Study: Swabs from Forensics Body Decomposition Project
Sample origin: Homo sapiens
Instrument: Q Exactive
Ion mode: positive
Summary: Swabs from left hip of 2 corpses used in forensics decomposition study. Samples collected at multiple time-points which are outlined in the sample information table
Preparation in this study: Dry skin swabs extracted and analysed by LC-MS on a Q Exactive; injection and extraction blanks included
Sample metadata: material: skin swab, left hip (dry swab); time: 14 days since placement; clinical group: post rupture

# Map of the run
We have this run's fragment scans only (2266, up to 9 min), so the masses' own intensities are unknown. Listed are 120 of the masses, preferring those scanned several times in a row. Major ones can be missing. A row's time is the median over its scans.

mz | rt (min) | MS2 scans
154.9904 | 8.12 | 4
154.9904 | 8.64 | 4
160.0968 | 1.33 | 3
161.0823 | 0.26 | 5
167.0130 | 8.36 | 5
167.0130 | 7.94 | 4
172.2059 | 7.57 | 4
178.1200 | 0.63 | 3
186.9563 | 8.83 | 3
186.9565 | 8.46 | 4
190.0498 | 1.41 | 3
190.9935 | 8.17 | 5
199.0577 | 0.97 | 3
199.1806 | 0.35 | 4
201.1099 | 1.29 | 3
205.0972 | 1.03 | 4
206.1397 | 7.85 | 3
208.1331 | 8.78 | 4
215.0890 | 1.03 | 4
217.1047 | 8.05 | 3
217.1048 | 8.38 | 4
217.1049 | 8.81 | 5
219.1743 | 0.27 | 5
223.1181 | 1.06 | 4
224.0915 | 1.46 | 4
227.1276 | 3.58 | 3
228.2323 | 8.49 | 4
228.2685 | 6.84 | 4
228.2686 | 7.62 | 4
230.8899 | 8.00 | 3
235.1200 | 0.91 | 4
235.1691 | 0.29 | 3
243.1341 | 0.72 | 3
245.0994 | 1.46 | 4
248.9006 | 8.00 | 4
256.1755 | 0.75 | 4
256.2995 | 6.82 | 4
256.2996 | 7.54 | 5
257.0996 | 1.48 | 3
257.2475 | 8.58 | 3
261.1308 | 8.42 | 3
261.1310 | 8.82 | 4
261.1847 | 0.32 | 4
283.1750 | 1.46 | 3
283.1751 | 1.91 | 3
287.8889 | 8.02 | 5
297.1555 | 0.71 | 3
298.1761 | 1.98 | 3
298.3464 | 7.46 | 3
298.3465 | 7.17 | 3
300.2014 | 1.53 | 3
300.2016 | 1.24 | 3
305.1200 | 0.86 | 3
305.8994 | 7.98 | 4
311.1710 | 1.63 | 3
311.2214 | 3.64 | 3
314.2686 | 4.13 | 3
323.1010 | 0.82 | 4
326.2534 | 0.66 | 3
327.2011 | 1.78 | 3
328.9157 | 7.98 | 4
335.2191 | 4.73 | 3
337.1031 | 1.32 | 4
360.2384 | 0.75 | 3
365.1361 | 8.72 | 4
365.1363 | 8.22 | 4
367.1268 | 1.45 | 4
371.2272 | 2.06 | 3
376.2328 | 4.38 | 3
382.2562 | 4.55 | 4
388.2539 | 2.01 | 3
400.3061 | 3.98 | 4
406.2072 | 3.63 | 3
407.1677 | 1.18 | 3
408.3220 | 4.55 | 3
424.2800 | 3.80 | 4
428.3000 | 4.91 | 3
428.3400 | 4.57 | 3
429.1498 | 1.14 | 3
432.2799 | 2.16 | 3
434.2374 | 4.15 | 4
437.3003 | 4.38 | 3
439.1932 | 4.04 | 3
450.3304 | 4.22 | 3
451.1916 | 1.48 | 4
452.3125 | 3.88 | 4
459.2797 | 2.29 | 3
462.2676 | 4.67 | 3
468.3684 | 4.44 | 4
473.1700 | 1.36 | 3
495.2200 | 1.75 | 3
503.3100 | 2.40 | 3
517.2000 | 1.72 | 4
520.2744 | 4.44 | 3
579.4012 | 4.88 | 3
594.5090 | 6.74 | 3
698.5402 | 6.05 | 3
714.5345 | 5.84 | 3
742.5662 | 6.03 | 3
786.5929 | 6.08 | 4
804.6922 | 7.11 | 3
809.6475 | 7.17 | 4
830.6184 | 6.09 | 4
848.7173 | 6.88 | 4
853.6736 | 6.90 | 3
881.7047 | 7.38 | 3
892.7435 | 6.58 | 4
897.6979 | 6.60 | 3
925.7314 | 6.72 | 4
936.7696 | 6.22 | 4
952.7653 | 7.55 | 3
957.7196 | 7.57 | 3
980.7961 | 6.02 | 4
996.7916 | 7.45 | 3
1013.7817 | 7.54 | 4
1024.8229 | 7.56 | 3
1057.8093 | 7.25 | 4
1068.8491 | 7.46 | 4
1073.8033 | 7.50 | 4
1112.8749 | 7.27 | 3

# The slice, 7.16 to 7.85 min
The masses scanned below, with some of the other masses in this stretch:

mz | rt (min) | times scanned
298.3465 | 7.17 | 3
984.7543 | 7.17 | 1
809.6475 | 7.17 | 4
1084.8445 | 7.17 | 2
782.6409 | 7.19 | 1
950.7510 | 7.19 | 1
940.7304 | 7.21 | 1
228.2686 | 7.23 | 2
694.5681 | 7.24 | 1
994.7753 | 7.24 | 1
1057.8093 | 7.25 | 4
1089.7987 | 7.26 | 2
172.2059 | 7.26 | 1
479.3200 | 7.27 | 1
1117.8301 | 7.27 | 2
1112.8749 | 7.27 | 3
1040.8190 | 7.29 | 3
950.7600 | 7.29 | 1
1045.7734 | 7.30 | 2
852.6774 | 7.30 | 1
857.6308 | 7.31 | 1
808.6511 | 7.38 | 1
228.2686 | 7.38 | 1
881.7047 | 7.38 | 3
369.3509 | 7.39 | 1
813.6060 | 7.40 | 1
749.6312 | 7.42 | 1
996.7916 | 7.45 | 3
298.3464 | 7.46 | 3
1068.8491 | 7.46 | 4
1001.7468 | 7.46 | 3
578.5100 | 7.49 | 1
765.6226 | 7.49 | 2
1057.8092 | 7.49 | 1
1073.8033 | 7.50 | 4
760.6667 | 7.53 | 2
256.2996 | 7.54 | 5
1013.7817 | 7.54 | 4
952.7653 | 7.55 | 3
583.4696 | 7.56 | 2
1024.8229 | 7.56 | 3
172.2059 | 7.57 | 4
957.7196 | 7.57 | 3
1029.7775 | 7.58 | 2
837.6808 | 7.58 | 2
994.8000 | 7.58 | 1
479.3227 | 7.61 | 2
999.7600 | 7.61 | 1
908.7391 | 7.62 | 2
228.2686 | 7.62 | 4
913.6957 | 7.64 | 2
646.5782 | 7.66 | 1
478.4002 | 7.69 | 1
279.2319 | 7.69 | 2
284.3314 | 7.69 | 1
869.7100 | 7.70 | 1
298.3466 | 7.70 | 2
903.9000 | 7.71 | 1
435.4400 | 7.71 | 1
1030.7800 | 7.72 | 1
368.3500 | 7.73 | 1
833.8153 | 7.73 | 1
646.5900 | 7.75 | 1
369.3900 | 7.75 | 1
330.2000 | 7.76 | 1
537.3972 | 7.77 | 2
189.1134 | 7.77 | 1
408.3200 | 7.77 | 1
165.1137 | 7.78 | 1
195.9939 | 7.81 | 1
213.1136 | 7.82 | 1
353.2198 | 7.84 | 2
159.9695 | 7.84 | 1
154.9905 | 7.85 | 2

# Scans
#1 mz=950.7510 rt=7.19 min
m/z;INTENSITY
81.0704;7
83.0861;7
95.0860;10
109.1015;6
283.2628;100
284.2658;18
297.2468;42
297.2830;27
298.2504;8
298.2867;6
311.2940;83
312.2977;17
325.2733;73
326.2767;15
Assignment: By mass alone: 109.1015 C8H13+, 95.0860 C7H11+, 83.0861 C6H11+, 81.0704 C6H9+.

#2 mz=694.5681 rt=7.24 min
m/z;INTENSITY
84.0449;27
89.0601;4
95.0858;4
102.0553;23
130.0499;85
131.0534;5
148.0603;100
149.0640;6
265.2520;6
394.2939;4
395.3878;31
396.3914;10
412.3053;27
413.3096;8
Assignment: By mass alone: 130.0499 C5H8NO3+, 102.0553 C4H8NO2+, 84.0449 C4H6NO+.

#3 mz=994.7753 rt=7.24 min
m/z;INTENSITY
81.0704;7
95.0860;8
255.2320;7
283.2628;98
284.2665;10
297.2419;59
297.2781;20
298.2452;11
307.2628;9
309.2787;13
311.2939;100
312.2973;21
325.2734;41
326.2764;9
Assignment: By mass alone: 95.0860 C7H11+, 81.0704 C6H9+.

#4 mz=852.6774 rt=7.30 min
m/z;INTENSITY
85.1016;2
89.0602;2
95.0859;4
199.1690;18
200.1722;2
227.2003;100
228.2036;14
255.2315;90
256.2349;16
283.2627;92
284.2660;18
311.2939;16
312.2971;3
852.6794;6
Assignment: Likely formula C46H90O12 ([M+NH4]+, ion C46H94NO12+). Estimated probability 0.94. Likely class: Glycerolipids.
Peaks: 852.6794: C46H94NO12+ precursor | 311.2939: C20H39O2+ | 283.2627: C18H35O2+ | 255.2315: C16H31O2+ | 227.2003: C14H27O2+ | 199.1690: C12H23O2+
Structure candidates for C46H90O12 [M+NH4]+, most likely first: 48% CCCCCCCCCCCCCCCC(=O)OCCOCCOCCOCCOCCOCCOCCOCCOCCOC(=O)CCCCCCCCCCC | 6% CCCCCCCCCCCCCC(=O)OCCOCCOCCOCCOCCOCCOCCOCCOCCOC(=O)CCCCCCCCCCCCC (in silico) | 46% something else

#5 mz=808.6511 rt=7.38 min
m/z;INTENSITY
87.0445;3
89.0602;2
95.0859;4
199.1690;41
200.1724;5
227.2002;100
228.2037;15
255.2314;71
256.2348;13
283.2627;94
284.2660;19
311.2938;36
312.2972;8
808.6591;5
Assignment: [M+NH4]+ of C44H86O11; probably CCCCCCCCCCCCCCCC(=O)OCCOCCOCCOCCOCCOCCOCCOCCOC(=O)CCCCCCCCCCC or a near isomer. Estimated probability 0.72.
Peaks: 808.6591: C44H90NO11+ precursor | 311.2938: C20H39O2+ | 283.2627: C18H35O2+ | 255.2314: C16H31O2+ | 227.2002: C14H27O2+ | 199.1690: C12H23O2+ | 95.0859: C7H11+

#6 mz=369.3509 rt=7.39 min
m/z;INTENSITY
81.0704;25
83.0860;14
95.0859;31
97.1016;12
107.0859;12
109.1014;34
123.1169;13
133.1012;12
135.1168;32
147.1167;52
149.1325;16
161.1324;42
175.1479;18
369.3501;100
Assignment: The ion is best explained as C27H45+.
Peaks: 369.3501: C27H45+ precursor | 175.1479: C13H19+ | 161.1324: C12H17+ | 149.1325: C11H17+ | 147.1167: C11H15+ | 135.1168: C10H15+ | 123.1169: C9H15+ | 109.1014: C8H13+ | 107.0859: C8H11+ | 97.1016: C7H13+ | 95.0859: C7H11+ | 83.0860: C6H11+ | 81.0704: C6H9+

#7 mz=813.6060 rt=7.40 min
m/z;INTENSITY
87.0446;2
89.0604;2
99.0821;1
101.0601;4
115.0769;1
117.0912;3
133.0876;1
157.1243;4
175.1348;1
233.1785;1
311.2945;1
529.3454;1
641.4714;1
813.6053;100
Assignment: Appears at about the same time as scan 5, and the two masses fit one molecule, C44H86O11, as [M+NH4]+ there and [M+Na]+ here. Going by this scan only: By mass alone: 101.0601 C5H9O2+, 89.0604 C4H9O2+, 87.0446 C4H7O2+.

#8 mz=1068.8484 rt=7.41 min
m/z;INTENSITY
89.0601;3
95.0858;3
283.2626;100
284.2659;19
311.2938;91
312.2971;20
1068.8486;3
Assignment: [M+NH4]+ of C58H114O15; probably CCCCCCCCCCCCCCCCCC(=O)OCCOCCOCCOCCOCCOCCOCCOCCOCCOCCOCCOCCOC(=O)CCCCCCCCCCCCCCC or a near isomer. Estimated probability 0.74.
Peaks: 1068.8486: C58H118NO15+ precursor | 311.2938: C20H39O2+ | 283.2626: C18H35O2+

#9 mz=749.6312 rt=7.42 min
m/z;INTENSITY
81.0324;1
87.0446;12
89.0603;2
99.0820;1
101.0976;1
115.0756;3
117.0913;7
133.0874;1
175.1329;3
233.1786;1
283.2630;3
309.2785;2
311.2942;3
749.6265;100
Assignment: By mass alone: 89.0603 C4H9O2+, 87.0446 C4H7O2+.

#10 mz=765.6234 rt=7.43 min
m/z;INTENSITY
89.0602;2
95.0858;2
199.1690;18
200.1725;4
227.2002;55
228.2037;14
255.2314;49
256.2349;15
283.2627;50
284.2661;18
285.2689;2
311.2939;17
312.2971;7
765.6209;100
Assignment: [M+Na]+ of C44H86O8; a weak lead is CCCCCCCCCCCCCCCCCC(=O)OCCOCCOCCOCCOCCOC(=O)CCCCCCCCCCCCCCC or something close to it. This ion alone may not settle the call. Estimated probability 0.65.
Peaks: 765.6209: C44H86NaO8+ precursor | 311.2939: C20H39O2+ | 283.2627: C18H35O2+ | 255.2314: C16H31O2+ | 227.2002: C14H27O2+ | 199.1690: C12H23O2+

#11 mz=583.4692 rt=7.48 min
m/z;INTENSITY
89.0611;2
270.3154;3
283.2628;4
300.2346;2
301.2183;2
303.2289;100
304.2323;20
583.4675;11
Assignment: Composition C36H64NaO4+; not identified further. Estimated probability 0.95.
Peaks: 583.4675: C36H64NaO4+ precursor | 303.2289: C18H32NaO2+

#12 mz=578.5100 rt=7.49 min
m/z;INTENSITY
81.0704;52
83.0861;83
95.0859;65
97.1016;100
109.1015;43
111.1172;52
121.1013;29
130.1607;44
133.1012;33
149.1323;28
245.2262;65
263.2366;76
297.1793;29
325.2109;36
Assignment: Ion formula probably C36H68NO4+. Estimated probability 0.59.
Peaks: 263.2366: C18H31O+ | 245.2262: C18H29+ | 149.1323: C11H17+ | 121.1013: C9H13+ | 111.1172: C8H15+ | 109.1015: C8H13+ | 97.1016: C7H13+ | 95.0859: C7H11+ | 83.0861: C6H11+ | 81.0704: C6H9+

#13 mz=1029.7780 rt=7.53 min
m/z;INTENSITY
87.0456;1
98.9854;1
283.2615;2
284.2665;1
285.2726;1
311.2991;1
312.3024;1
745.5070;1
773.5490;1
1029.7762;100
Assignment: Ion formula probably C56H110NaO14+. This scan alone may not settle the call.

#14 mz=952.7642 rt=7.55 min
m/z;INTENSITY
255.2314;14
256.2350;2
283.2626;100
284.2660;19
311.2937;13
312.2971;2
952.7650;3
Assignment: Likely formula C52H102O13 ([M+NH4]+, ion C52H106NO13+). Estimated probability 0.80. Likely class: Glycerolipids.
Peaks: 952.7650: C52H106NO13+ precursor | 311.2937: C20H39O2+ | 283.2626: C18H35O2+ | 255.2314: C16H31O2+
Structure candidates for C52H102O13 [M+NH4]+, most likely first: 45% CCCCCCCCCCCCCCCC(=O)OCCOCCOCCOCCOCCOCCOCCOCCOCCOCCOC(=O)CCCCCCCCCCCCCCC | 6% CCCCCCCCCCCCCCCCCC(=O)OCCOCCOCCOCCOCCOCCOCCOCCOCCOCCOC(=O)CCCCCCCCCCCCC (in silico) | 49% something else

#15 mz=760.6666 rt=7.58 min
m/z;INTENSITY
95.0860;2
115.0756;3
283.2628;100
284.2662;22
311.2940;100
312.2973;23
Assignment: Comes out with scan 10, and together they fit one molecule, C44H86O8, as [M+Na]+ there and [M+NH4]+ here. [M+NH4]+ of C44H86O8; probably CCCCCCCCCCCCCCCCCC(=O)OCCOCCOCCOCCOCCOC(=O)CCCCCCCCCCCCCCC or a near isomer. Estimated probability 0.78.
Peaks: 311.2940: C20H39O2+ | 283.2628: C18H35O2+

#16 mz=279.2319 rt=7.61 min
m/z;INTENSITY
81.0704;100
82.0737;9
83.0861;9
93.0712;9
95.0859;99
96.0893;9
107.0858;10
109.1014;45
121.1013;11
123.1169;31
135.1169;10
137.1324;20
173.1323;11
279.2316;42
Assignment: Likely the lipid FA 18:3 (C18H30O2, [M+H]+). Estimated probability 0.83.
Peaks: 279.2316: C18H31O2+ precursor | 137.1324: C10H17+ | 135.1169: C10H15+ | 123.1169: C9H15+ | 121.1013: C9H13+ | 109.1014: C8H13+ | 107.0858: C8H11+ | 95.0859: C7H11+ | 83.0861: C6H11+ | 81.0704: C6H9+

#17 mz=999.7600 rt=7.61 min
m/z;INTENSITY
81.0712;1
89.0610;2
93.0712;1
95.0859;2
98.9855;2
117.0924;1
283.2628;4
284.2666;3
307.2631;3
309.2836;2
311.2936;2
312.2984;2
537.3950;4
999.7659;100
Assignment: By mass alone: 95.0859 C7H11+.

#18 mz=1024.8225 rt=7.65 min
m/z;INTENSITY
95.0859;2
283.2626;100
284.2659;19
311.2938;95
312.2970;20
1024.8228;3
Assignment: Ion formula probably C56H114NO14+. Estimated probability 0.61.
Peaks: 1024.8228: C56H114NO14+ precursor | 311.2938: C20H39O2+ | 283.2626: C18H35O2+
Structure candidates for C56H110O14 [M+NH4]+, most likely first: 53% CCCCCCCCCCCCCCCCCC(=O)OCCOCCOCCOCCOCCOCCOCCOCCOCCOCCOCCOC(=O)CCCCCCCCCCCCCCC | 47% something else

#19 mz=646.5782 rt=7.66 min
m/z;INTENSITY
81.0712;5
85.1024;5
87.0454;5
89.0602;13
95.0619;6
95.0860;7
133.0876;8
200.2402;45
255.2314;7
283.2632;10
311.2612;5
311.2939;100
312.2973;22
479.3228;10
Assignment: By mass alone: 95.0860 C7H11+, 89.0602 C4H9O2+.

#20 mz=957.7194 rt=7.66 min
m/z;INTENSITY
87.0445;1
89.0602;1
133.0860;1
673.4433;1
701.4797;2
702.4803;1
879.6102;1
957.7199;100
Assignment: Elutes with scan 14, and together they fit one molecule, C52H102O13, as [M+NH4]+ there and [M+Na]+ here. The ion is then C52H102NaO13+.
Peaks: 957.7199: C52H102NaO13+ precursor | 701.4797: C36H70NaO11+ | 87.0445: C4H7O2+

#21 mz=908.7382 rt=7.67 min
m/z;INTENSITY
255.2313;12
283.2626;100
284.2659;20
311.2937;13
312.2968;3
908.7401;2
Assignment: Likely formula C50H98O12 ([M+NH4]+, ion C50H102NO12+). Estimated probability 0.83.
Peaks: 908.7401: C50H102NO12+ precursor | 311.2937: C20H39O2+ | 283.2626: C18H35O2+ | 255.2313: C16H31O2+
Structure candidates for C50H98O12 [M+NH4]+, most likely first: 38% CCCCCCCCCCCCCCCC(=O)OCCOCCOCCOCCOCCOCCOCCOCCOCCOC(=O)CCCCCCCCCCCCCCC | 62% something else

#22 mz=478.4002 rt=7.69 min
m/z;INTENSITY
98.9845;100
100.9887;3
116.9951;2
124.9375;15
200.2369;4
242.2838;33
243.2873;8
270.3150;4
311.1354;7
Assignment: Tentative formulas, best first: C26H57NO4P+ 0.11.

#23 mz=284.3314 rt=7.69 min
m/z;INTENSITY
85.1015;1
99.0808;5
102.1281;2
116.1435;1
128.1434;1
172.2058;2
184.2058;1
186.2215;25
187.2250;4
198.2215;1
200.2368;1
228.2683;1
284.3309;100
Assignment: Ion formula probably C19H42N+. Estimated probability 0.77.
Peaks: 284.3309: C19H42N+ precursor | 186.2215: C12H28N+ loss of C7H14 | 172.2058: C11H26N+ | 102.1281: C6H16N+

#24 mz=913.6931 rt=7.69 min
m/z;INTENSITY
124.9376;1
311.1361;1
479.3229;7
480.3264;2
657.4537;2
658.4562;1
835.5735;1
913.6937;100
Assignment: Elutes with scan 21, and together they fit one molecule, C50H98O12, as [M+NH4]+ there and [M+Na]+ here. That would make the ion C50H98NaO12+.
Peaks: 913.6937: C50H98NaO12+ precursor | 657.4537: C34H66NaO10+ | 479.3229: C24H47O9+

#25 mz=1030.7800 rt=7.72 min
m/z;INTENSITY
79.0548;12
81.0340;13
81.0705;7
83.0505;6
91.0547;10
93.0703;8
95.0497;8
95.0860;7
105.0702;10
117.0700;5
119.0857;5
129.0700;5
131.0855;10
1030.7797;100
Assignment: [M+Na]+ of C56H110O14; a weak lead is CCCCCCCCCCCCCCCCCC(=O)OCCOCCOCCOCCOCCOCCOCCOCCOCCOCCOCCOC(=O)CCCCCCCCCCCCCCC or something close to it. The selected precursor is its M+1 isotope peak. Estimated probability 0.55.

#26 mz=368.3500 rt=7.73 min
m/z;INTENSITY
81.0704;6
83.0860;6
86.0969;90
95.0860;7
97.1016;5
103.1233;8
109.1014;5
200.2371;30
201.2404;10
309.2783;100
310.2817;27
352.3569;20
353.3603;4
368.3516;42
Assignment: Ion formula probably C23H46NO2+. This scan alone may not settle the call. Estimated probability 0.59.
Peaks: 368.3516: C23H46NO2+ precursor | 309.2783: C20H37O2+ loss of C3H9N | 200.2371: C13H30N+ | 109.1014: C8H13+ | 97.1016: C7H13+ | 95.0860: C7H11+ | 86.0969: C5H12N+ | 83.0860: C6H11+ | 81.0704: C6H9+

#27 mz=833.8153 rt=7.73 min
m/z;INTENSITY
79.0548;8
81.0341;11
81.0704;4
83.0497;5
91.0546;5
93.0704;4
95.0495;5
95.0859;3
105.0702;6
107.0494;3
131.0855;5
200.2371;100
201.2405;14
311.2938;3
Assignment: By mass alone: 131.0855 C10H11+, 105.0702 C8H9+, 91.0546 C7H7+, 81.0341 C5H5O+, 79.0548 C6H7+.

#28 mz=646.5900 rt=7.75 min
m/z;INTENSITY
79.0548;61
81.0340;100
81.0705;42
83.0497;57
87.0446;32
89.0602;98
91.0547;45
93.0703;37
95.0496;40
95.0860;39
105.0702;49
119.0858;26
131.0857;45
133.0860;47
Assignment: By mass alone: 131.0857 C10H11+, 119.0858 C9H11+, 105.0702 C8H9+, 95.0860 C7H11+, 95.0496 C6H7O+, 93.0703 C7H9+, 91.0547 C7H7+, 89.0602 C4H9O2+, 87.0446 C4H7O2+, 83.0497 C5H7O+, 81.0705 C6H9+, 81.0340 C5H5O+, 79.0548 C6H7+.

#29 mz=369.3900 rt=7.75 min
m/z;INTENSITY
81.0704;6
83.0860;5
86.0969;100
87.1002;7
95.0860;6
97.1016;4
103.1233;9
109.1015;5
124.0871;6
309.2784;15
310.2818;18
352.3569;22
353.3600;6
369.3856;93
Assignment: By mass alone: 103.1233 C5H15N2+, 95.0860 C7H11+, 86.0969 C5H12N+, 83.0860 C6H11+, 81.0704 C6H9+.

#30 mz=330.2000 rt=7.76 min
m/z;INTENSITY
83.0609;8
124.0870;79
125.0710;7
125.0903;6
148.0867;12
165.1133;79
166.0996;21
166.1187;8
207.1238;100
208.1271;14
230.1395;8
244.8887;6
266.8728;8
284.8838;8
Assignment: By mass alone: 148.0867 C8H10N3+, 124.0870 C6H10N3+, 83.0609 C4H7N2+.

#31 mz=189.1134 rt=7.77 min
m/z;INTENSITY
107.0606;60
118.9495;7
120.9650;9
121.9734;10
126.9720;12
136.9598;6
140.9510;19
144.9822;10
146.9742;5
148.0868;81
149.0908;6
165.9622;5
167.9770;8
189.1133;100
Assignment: Composition C10H13N4+; not identified further. Estimated probability 1.00.
Peaks: 189.1133: C10H13N4+ precursor | 148.0868: C8H10N3+ loss of C2H3N | 107.0606: C6H7N2+ loss of C4H6N2

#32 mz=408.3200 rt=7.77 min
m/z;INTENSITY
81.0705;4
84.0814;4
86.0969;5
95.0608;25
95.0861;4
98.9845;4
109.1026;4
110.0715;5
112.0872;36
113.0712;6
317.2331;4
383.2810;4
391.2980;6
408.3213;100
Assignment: Likely formula C23H41N3O3 ([M+H]+, ion C23H42N3O3+). Estimated probability 0.76.
Peaks: 408.3213: C23H42N3O3+ precursor | 391.2980: C23H39N2O3+ loss of NH3 | 113.0712: C5H9N2O+ | 112.0872: C5H10N3+ | 110.0715: C5H8N3+ | 95.0861: C7H11+ | 95.0608: C5H7N2+ | 86.0969: C5H12N+ | 84.0814: C5H10N+ | 81.0705: C6H9+
Structure candidates for C23H41N3O3 [M+H]+, most likely first: 11% O=C(O)CCCCCCCCCCCCCCCCC(=O)NCCc1cnc[nH]1 (in silico) | 9% CCCCCCCCCCCCCCCCC(=O)NC(Cc1ncc[nH]1)C(=O)O | 3% 2-(heptadecanoylamino)-3-(1H-imidazol-5-yl)propanoic acid, CCCCCCCCCCCCCCCCC(=O)NC(Cc1cnc[nH]1)C(=O)O (in silico) | 77% something else

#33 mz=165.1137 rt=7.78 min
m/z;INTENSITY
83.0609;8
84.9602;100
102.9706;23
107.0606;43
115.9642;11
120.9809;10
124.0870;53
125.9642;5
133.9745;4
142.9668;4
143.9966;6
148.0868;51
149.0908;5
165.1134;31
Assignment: Ion formula probably C8H13N4+. Estimated probability 0.67.
Peaks: 165.1134: C8H13N4+ precursor | 148.0868: C8H10N3+ loss of NH3 | 124.0870: C6H10N3+ loss of C2H3N | 107.0606: C6H7N2+ loss of C2H6N2 | 83.0609: C4H7N2+ loss of C4H6N2

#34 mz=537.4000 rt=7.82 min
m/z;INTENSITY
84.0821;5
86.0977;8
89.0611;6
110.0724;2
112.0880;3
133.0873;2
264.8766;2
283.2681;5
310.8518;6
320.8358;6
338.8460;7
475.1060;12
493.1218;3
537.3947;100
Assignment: Unknown.

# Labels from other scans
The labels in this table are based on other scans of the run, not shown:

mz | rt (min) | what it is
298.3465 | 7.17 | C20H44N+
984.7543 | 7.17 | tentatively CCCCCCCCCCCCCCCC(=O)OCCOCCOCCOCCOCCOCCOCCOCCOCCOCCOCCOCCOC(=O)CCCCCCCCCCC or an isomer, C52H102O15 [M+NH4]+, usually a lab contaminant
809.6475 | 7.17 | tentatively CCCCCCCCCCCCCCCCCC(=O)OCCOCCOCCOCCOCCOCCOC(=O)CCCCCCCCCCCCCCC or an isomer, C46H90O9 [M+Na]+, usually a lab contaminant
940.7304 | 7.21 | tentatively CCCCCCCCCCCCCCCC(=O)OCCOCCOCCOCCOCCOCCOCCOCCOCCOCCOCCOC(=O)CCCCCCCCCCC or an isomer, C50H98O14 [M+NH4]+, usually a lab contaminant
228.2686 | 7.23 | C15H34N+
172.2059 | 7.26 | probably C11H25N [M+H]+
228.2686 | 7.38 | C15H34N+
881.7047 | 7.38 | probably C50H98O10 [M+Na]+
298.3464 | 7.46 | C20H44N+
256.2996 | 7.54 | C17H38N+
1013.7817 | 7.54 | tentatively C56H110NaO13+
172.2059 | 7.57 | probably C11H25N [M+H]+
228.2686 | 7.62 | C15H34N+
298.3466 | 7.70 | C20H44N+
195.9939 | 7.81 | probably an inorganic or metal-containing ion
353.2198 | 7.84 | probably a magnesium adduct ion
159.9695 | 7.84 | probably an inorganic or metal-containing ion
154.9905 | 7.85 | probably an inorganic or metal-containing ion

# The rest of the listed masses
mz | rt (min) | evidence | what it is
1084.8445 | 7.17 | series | probably an ethoxylated polymer, one of a series with steps of C2H4O
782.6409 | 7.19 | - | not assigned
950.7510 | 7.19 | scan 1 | not assigned
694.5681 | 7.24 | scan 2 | not assigned
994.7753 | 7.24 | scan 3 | not assigned
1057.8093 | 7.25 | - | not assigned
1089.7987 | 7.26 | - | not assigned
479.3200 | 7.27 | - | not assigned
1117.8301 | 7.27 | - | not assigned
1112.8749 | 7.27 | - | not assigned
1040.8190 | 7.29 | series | probably an ethoxylated polymer, one of a series with steps of C2H4O
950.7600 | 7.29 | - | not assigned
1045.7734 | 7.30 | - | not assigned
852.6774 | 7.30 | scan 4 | probably C46H90O12 [M+NH4]+
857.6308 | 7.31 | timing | probably [M+Na]+ of the molecule that gives 852.6774 (C46H90O12)
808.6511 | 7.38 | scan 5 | likely CCCCCCCCCCCCCCCC(=O)OCCOCCOCCOCCOCCOCCOCCOCCOC(=O)CCCCCCCCCCC or an isomer, C44H86O11 [M+NH4]+, usually a lab contaminant
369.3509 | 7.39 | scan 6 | C27H45+
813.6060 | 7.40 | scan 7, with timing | probably [M+Na]+ of the molecule that gives 808.6511 (C44H86O11), usually a lab contaminant
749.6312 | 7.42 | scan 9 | not assigned
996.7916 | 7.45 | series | probably an ethoxylated polymer, one of a series with steps of C2H4O
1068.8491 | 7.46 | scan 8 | likely CCCCCCCCCCCCCCCCCC(=O)OCCOCCOCCOCCOCCOCCOCCOCCOCCOCCOCCOCCOC(=O)CCCCCCCCCCCCCCC or an isomer, C58H114O15 [M+NH4]+, usually a lab contaminant
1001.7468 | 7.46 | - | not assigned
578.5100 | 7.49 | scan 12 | tentatively C36H68NO4+
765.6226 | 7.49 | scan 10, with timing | probably [M+Na]+ of the molecule that gives 760.6667 (C44H86O8), usually a lab contaminant
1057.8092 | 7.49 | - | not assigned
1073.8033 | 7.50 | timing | probably [M+Na]+ of the molecule that gives 1068.8491 (C58H114O15), usually a lab contaminant
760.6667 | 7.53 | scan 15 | likely CCCCCCCCCCCCCCCCCC(=O)OCCOCCOCCOCCOCCOC(=O)CCCCCCCCCCCCCCC or an isomer, C44H86O8 [M+NH4]+, usually a lab contaminant
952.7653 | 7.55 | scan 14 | probably C52H102O13 [M+NH4]+, in a PEG-type series, so probably a contaminant
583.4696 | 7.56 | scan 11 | C36H64NaO4+
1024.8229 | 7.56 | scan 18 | tentatively C56H114NO14+
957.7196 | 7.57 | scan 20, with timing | probably [M+Na]+ of the molecule that gives 952.7653 (C52H102O13), in a PEG-type series, so probably a contaminant
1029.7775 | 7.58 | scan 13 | tentatively C56H110NaO14+
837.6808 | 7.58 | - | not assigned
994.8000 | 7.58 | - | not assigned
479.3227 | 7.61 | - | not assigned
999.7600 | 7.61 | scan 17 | not assigned
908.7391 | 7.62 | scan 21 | probably C50H98O12 [M+NH4]+, in a PEG-type series, so probably a contaminant
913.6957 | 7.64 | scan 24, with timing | probably [M+Na]+ of the molecule that gives 908.7391 (C50H98O12), in a PEG-type series, so probably a contaminant
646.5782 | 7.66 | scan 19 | not assigned
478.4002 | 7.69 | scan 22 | not assigned
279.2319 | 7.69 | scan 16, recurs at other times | likely FA 18:3, C18H30O2 [M+H]+ (perhaps background, or a peak's tail)
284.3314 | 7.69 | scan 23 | tentatively C19H42N+
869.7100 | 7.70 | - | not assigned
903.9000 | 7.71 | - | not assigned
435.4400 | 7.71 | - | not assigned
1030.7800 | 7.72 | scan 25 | perhaps an isotope peak of C56H110NaO14+
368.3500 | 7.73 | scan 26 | tentatively C23H46NO2+
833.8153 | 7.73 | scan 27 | not assigned
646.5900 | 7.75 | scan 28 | not assigned
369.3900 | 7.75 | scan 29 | not assigned
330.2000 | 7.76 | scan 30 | not assigned
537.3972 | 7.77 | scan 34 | not assigned
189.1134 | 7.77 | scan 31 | C10H13N4+
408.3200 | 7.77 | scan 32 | probably C23H41N3O3 [M+H]+
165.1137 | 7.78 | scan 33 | tentatively C8H13N4+
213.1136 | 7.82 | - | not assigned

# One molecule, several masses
- At 7.30 min, 2 masses probably come from one molecule, C46H90O12: 852.6774 [M+NH4]+ and 857.6308 [M+Na]+.
- At 7.38 min, 2 masses probably come from one molecule, likely CCCCCCCCCCCCCCCC(=O)OCCOCCOCCOCCOCCOCCOCCOCCOC(=O)CCCCCCCCCCC or an isomer (C44H86O11), usually a lab contaminant: 808.6511 [M+NH4]+ and 813.6060 [M+Na]+.
- At 7.46 min, 2 masses probably come from one molecule, likely CCCCCCCCCCCCCCCCCC(=O)OCCOCCOCCOCCOCCOCCOCCOCCOCCOCCOCCOCCOC(=O)CCCCCCCCCCCCCCC or an isomer (C58H114O15), usually a lab contaminant: 1068.8491 [M+NH4]+ and 1073.8033 [M+Na]+.
- At 7.53 min, 2 masses probably come from one molecule, likely CCCCCCCCCCCCCCCCCC(=O)OCCOCCOCCOCCOCCOC(=O)CCCCCCCCCCCCCCC or an isomer (C44H86O8), usually a lab contaminant: 760.6667 [M+NH4]+ and 765.6226 [M+Na]+.
- At 7.55 min, 2 masses probably come from one molecule, C52H102O13, in a PEG-type series, so probably a contaminant: 952.7653 [M+NH4]+ and 957.7196 [M+Na]+.
- At 7.62 min, 2 masses probably come from one molecule, C50H98O12, in a PEG-type series, so probably a contaminant: 908.7391 [M+NH4]+ and 913.6957 [M+Na]+.